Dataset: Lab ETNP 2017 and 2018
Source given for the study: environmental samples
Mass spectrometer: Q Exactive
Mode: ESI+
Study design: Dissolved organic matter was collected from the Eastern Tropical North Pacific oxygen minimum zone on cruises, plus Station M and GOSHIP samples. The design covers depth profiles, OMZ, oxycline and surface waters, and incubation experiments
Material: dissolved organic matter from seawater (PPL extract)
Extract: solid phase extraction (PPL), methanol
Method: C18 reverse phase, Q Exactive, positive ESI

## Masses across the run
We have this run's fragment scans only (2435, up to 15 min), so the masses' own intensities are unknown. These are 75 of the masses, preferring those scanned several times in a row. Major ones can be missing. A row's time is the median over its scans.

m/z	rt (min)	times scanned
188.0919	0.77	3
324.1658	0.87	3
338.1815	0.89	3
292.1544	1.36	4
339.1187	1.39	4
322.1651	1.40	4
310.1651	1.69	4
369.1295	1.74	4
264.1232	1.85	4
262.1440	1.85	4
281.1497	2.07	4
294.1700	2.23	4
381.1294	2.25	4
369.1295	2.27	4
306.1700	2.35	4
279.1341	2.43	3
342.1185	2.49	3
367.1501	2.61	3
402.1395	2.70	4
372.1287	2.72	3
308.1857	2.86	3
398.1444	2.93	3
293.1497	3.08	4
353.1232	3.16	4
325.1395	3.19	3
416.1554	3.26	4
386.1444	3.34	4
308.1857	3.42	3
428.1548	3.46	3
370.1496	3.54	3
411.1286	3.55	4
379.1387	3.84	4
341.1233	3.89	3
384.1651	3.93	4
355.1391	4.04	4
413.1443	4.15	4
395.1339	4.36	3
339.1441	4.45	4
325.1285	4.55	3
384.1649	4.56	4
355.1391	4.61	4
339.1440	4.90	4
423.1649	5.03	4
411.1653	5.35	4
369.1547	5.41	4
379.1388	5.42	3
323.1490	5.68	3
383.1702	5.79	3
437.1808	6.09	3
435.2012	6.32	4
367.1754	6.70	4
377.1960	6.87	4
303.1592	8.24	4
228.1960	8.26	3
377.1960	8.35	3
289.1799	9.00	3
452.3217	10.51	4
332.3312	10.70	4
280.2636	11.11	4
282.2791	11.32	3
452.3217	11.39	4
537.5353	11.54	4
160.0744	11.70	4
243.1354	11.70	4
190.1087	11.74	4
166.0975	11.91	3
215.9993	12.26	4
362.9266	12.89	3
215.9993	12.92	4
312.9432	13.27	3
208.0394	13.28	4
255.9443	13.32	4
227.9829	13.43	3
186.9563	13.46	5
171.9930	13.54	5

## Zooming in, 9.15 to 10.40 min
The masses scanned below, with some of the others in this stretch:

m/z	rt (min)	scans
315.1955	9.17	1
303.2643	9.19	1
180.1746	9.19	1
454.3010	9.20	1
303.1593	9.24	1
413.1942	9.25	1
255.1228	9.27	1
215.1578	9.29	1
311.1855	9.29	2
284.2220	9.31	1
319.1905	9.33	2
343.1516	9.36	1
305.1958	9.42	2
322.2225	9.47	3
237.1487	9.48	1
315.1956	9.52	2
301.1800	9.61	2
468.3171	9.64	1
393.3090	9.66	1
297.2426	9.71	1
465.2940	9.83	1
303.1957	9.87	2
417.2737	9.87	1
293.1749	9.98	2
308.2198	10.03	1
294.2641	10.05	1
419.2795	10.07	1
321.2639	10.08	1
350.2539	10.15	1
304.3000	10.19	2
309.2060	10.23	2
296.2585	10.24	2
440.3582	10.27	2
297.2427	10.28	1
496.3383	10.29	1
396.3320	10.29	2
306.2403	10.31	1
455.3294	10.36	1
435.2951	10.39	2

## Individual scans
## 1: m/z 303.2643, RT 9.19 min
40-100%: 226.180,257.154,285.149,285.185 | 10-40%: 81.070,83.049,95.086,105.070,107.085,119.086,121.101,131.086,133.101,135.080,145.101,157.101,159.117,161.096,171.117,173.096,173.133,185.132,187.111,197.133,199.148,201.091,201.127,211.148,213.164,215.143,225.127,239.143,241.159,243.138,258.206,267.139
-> Tentative composition C16H35N2O3+. This ion alone may not settle the call.

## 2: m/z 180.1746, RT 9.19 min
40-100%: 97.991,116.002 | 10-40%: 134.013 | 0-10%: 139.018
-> The ion is C12H22N+. A better scan would help confirm this. Much of the strong signal is not assigned to this ion.

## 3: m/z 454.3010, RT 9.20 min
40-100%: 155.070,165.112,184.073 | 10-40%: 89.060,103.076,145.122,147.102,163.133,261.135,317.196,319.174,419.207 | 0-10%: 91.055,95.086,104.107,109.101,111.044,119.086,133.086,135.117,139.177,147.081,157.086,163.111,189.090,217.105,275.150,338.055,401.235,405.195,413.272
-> By mass alone: 165.112 C7H17O4+, 163.133 C8H19O3+, 157.086 C8H13O3+, 155.070 C8H11O3+, 147.102 C7H15O3+, 145.122 C8H17O2+, 135.117 C10H15+, 133.086 C6H13O3+, 119.086 C9H11+, 111.044 C6H7O2+, 109.101 C8H13+, 104.107 C5H14NO+, 103.076 C5H11O2+, 95.086 C7H11+, 89.060 C4H9O2+.

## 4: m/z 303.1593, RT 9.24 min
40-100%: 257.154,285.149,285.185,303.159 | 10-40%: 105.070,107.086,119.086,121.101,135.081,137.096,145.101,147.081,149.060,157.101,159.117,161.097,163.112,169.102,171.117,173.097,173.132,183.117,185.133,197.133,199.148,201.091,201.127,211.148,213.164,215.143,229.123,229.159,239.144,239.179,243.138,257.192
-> The ion is C18H23O4+. Estimated probability 1.00.
Fragment ions:
- 303.159 C18H23O4+ (precursor)
- 285.149 C18H21O3+ (loss of H2O)
- 257.154 C17H21O2+ (loss of CH2O2)
- 243.138 C16H19O2+ (loss of C2H4O2)
- 239.144 C17H19O+ (loss of CH2O2 + H2O)
- 229.159 C16H21O+ (loss of C2H2O3)
- 229.123 C15H17O2+ (loss of C3H6O2)
- 215.143 C15H19O+ (loss of C3H4O3)
- 213.164 C16H21+ (loss of C2H2O4)
- 211.148 C16H19+ (loss of C2H4O4)
- 201.127 C14H17O+
- 201.091 C13H13O2+
- 199.148 C15H19+
- 197.133 C15H17+
- 185.133 C14H17+
- 183.117 C14H15+
- 173.132 C13H17+
- 173.097 C12H13O+
- 171.117 C13H15+
- 169.102 C13H13+
- 163.112 C11H15O+
- 161.097 C11H13O+
- 159.117 C12H15+
- 157.101 C12H13+
- 149.060 C9H9O2+
- 147.081 C10H11O+
- 145.101 C11H13+
- 137.096 C9H13O+
- 135.081 C9H11O+
- 121.101 C9H13+
- 119.086 C9H11+
- 107.086 C8H11+
- 105.070 C8H9+

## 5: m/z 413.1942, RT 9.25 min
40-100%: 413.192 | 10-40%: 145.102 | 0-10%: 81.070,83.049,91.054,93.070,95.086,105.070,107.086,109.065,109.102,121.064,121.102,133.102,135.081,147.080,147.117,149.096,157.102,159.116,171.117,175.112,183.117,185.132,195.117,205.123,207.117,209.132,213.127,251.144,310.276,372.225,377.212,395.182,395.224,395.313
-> Tentative composition C22H30NaO6+. This ion alone may not settle the call. Estimated probability 0.55.
Fragment ions:
- 413.192 C22H30NaO6+ (precursor)
- 213.127 C15H17O+
- 209.132 C16H17+
- 207.117 C16H15+
- 205.123 C13H17O2+
- 195.117 C15H15+
- 185.132 C14H17+
- 183.117 C14H15+
- 175.112 C12H15O+
- 171.117 C13H15+
- 159.116 C12H15+
- 157.102 C12H13+
- 149.096 C10H13O+
- 147.117 C11H15+
- 147.080 C10H11O+
- 145.102 C11H13+
- 135.081 C9H11O+
- 133.102 C10H13+
- 121.102 C9H13+
- 121.064 C8H9O+
- 109.102 C8H13+
- 109.065 C7H9O+
- 107.086 C8H11+
- 105.070 C8H9+
- 95.086 C7H11+
- 93.070 C7H9+
- 91.054 C7H7+
- 83.049 C5H7O+
- 81.070 C6H9+

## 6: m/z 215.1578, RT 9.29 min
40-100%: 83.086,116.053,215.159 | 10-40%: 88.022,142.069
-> C11H23N2S+; most likely C11H22N2S as [M+H]+. No structure assigned. Estimated probability 0.93.
Fragment ions:
- 215.159 C11H23N2S+ (precursor)
- 142.069 C7H12NS+ (loss of C4H11N)
- 116.053 C5H10NS+ (loss of C6H13N)
- 88.022 C3H6NS+
- 83.086 C6H11+

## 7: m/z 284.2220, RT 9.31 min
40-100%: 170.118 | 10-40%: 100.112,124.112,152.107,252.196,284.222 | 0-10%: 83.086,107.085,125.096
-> The ion is C16H30NO3+. Estimated probability 1.00. Class: Fatty Acyls.
Fragment ions:
- 284.222 C16H30NO3+ (precursor)
- 252.196 C15H26NO2+ (loss of CH4O)
- 170.118 C9H16NO2+
- 152.107 C9H14NO+
- 125.096 C8H13O+
- 124.112 C8H14N+
- 107.085 C8H11+
- 100.112 C6H14N+
- 83.086 C6H11+

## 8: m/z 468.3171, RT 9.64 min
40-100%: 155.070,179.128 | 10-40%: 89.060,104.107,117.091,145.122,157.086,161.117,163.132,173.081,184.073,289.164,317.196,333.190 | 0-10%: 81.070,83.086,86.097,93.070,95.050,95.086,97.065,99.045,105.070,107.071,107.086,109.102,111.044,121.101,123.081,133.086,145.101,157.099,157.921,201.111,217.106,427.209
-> Formula candidates: C22H46NO9+, score 0.32. By mass alone: 173.081 C8H13O4+, 161.117 C8H17O3+, 157.086 C8H13O3+, 155.070 C8H11O3+, 145.122 C8H17O2+, 145.101 C11H13+, 123.081 C8H11O+, 121.101 C9H13+, 117.091 C6H13O2+, 111.044 C6H7O2+, 109.102 C8H13+, 107.086 C8H11+, 105.070 C8H9+, 104.107 C5H14NO+, 97.065 C6H9O+, 95.086 C7H11+, 89.060 C4H9O2+, 81.070 C6H9+.

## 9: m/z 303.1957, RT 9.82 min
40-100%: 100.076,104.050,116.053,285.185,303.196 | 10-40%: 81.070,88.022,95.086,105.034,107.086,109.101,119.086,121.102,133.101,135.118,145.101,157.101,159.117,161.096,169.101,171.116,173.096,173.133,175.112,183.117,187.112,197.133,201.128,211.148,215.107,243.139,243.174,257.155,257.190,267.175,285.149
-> The ion is C19H27O3+. Estimated probability 0.92.
Possible structures for C19H26O3 [M+H]+ (probability):
- 13% 5B-Androstane-3,11,17-trione, CC12CC(=O)C3C(CCC4CC(=O)CCC43C)C1CCC2=O
- 87% other
Fragment ions:
- 303.196 C19H27O3+ (precursor)
- 285.185 C19H25O2+ (loss of H2O)
- 267.175 C19H23O+ (loss of 2 H2O)
- 257.190 C18H25O+ (loss of CH2O2)
- 243.174 C17H23O+ (loss of C2H4O2)
- 243.139 C16H19O2+ (loss of C3H8O)
- 215.107 C14H15O2+ (loss of C5H12O)
- 211.148 C16H19+ (loss of C3H8O3)
- 201.128 C14H17O+
- 197.133 C15H17+
- 187.112 C13H15O+
- 183.117 C14H15+
- 175.112 C12H15O+
- 173.133 C13H17+
- 173.096 C12H13O+
- 171.116 C13H15+
- 169.101 C13H13+
- 161.096 C11H13O+
- 159.117 C12H15+
- 157.101 C12H13+
- 145.101 C11H13+
- 135.118 C10H15+
- 133.101 C10H13+
- 121.102 C9H13+
- 119.086 C9H11+
- 109.101 C8H13+
- 107.086 C8H11+
- 105.034 C7H5O+
- 95.086 C7H11+
- 81.070 C6H9+

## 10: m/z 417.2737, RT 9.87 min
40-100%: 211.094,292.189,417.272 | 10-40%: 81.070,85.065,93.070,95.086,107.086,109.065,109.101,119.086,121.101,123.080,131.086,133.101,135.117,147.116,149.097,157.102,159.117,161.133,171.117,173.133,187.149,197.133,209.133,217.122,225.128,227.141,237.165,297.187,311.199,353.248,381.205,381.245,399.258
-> By mass alone: 173.133 C13H17+, 171.117 C13H15+, 161.133 C12H17+, 159.117 C12H15+, 135.117 C10H15+, 133.101 C10H13+, 131.086 C10H11+, 123.080 C8H11O+, 121.101 C9H13+, 119.086 C9H11+, 109.101 C8H13+, 109.065 C7H9O+, 107.086 C8H11+, 95.086 C7H11+, 93.070 C7H9+, 85.065 C5H9O+, 81.070 C6H9+.

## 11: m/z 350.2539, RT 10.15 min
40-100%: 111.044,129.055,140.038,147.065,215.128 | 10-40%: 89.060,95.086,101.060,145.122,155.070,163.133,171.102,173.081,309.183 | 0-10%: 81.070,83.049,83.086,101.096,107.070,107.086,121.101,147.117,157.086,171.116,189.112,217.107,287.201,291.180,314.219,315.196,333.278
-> C17H36NO6+; most likely C17H32O6 as [M+NH4]+. No structure assigned. A better scan would help confirm this. Estimated probability 0.89.
Fragment ions:
- 291.180 C14H27O6+ (loss of C3H9N)
- 189.112 C9H17O4+
- 173.081 C8H13O4+
- 171.116 C13H15+
- 171.102 C9H15O3+
- 163.133 C8H19O3+
- 157.086 C8H13O3+
- 155.070 C8H11O3+
- 147.117 C11H15+
- 147.065 C6H11O4+
- 145.122 C8H17O2+
- 129.055 C6H9O3+
- 121.101 C9H13+
- 111.044 C6H7O2+
- 107.086 C8H11+
- 107.070 C4H11O3+
- 101.096 C6H13O+
- 101.060 C5H9O2+
- 95.086 C7H11+
- 89.060 C4H9O2+
- 83.086 C6H11+
- 83.049 C5H7O+
- 81.070 C6H9+

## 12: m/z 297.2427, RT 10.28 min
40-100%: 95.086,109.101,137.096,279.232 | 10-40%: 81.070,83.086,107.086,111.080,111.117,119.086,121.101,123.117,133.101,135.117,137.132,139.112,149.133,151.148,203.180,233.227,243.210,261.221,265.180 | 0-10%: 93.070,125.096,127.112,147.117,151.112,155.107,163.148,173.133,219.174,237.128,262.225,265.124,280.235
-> The ion is C18H33O3+. Estimated probability 1.00.
Fragment ions:
- 279.232 C18H31O2+ (loss of H2O)
- 261.221 C18H29O+ (loss of 2 H2O)
- 243.210 C18H27+ (loss of 3 H2O)
- 233.227 C17H29+ (loss of CH2O2 + H2O)
- 219.174 C15H23O+
- 203.180 C15H23+
- 163.148 C12H19+
- 155.107 C9H15O2+
- 151.148 C11H19+
- 151.112 C10H15O+
- 149.133 C11H17+
- 147.117 C11H15+
- 139.112 C9H15O+
- 137.132 C10H17+
- 137.096 C9H13O+
- 135.117 C10H15+
- 133.101 C10H13+
- 127.112 C8H15O+
- 125.096 C8H13O+
- 123.117 C9H15+
- 121.101 C9H13+
- 119.086 C9H11+
- 111.117 C8H15+
- 111.080 C7H11O+
- 109.101 C8H13+
- 107.086 C8H11+
- 95.086 C7H11+
- 93.070 C7H9+
- 83.086 C6H11+
- 81.070 C6H9+

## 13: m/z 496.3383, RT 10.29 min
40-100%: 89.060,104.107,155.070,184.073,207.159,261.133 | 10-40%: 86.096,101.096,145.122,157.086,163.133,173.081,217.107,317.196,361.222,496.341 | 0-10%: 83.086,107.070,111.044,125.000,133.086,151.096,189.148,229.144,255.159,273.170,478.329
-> By mass alone: 173.081 C8H13O4+, 163.133 C8H19O3+, 157.086 C8H13O3+, 155.070 C8H11O3+, 151.096 C6H15O4+, 145.122 C8H17O2+, 133.086 C6H13O3+, 111.044 C6H7O2+, 107.070 C4H11O3+, 104.107 C5H14NO+, 101.096 C6H13O+, 89.060 C4H9O2+, 86.096 C5H12N+.

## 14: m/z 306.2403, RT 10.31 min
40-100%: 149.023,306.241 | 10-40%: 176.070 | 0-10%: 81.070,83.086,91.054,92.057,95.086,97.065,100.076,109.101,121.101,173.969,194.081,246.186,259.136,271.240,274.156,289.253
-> The ion is C17H33NNaO2+. This ion alone may not settle the call.

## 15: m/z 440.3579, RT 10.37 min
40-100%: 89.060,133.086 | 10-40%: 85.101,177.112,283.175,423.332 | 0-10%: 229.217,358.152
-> C22H50NO7+; most likely C22H46O7 as [M+NH4]+. No structure assigned. Estimated probability 0.99.
Possible structures for C22H46O7 [M+NH4]+ (probability):
- 45% CCCCCCCCCCOCCOCCOCCOCCOCCOCCO
- 6% CC(C)CCCCCCCOCCOCCOCCOCCOCCOCCO
- 49% other
Fragment ions:
- 423.332 C22H47O7+ (loss of NH3)
- 283.175 C12H27O7+
- 229.217 C14H29O2+
- 177.112 C8H17O4+
- 133.086 C6H13O3+
- 89.060 C4H9O2+
- 85.101 C6H13+

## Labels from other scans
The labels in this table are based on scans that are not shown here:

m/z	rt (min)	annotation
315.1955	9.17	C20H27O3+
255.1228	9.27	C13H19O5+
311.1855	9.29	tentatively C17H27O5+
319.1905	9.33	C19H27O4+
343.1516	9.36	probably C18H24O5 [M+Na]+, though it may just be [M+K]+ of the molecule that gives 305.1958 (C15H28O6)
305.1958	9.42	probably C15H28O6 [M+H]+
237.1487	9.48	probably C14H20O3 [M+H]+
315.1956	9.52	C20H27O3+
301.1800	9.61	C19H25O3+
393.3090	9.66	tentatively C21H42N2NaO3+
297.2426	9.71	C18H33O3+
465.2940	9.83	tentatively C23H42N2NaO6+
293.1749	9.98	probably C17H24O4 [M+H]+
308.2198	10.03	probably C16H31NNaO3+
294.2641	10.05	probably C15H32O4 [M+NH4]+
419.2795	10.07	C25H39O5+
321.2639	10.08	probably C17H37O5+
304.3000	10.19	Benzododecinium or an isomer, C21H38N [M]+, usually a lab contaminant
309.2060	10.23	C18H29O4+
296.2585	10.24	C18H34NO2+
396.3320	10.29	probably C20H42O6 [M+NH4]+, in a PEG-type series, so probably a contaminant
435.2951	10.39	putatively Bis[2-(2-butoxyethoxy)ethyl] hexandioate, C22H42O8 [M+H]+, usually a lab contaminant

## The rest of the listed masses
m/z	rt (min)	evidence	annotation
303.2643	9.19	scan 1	tentatively C16H35N2O3+
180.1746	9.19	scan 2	probably C12H22N+ (the spectrum may be mixed)
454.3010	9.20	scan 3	unknown
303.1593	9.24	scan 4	C18H23O4+
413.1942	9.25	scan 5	tentatively C22H30NaO6+
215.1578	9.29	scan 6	probably C11H22N2S [M+H]+
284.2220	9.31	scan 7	C16H30NO3+
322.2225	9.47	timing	probably [M+NH4]+ of the molecule that gives 305.1958 (C15H28O6)
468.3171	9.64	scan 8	unknown
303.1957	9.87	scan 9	C19H27O3+
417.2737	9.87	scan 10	unknown
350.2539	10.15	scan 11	probably C17H32O6 [M+NH4]+
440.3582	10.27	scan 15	probably C22H46O7 [M+NH4]+, in a PEG-type series, so probably a contaminant
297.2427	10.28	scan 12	C18H33O3+
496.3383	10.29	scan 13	unknown
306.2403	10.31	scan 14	probably C17H33NNaO2+
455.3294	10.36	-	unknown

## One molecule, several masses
- At 9.42 min, 2 masses probably come from one molecule, C15H28O6: 305.1958 [M+H]+ and 322.2225 [M+NH4]+.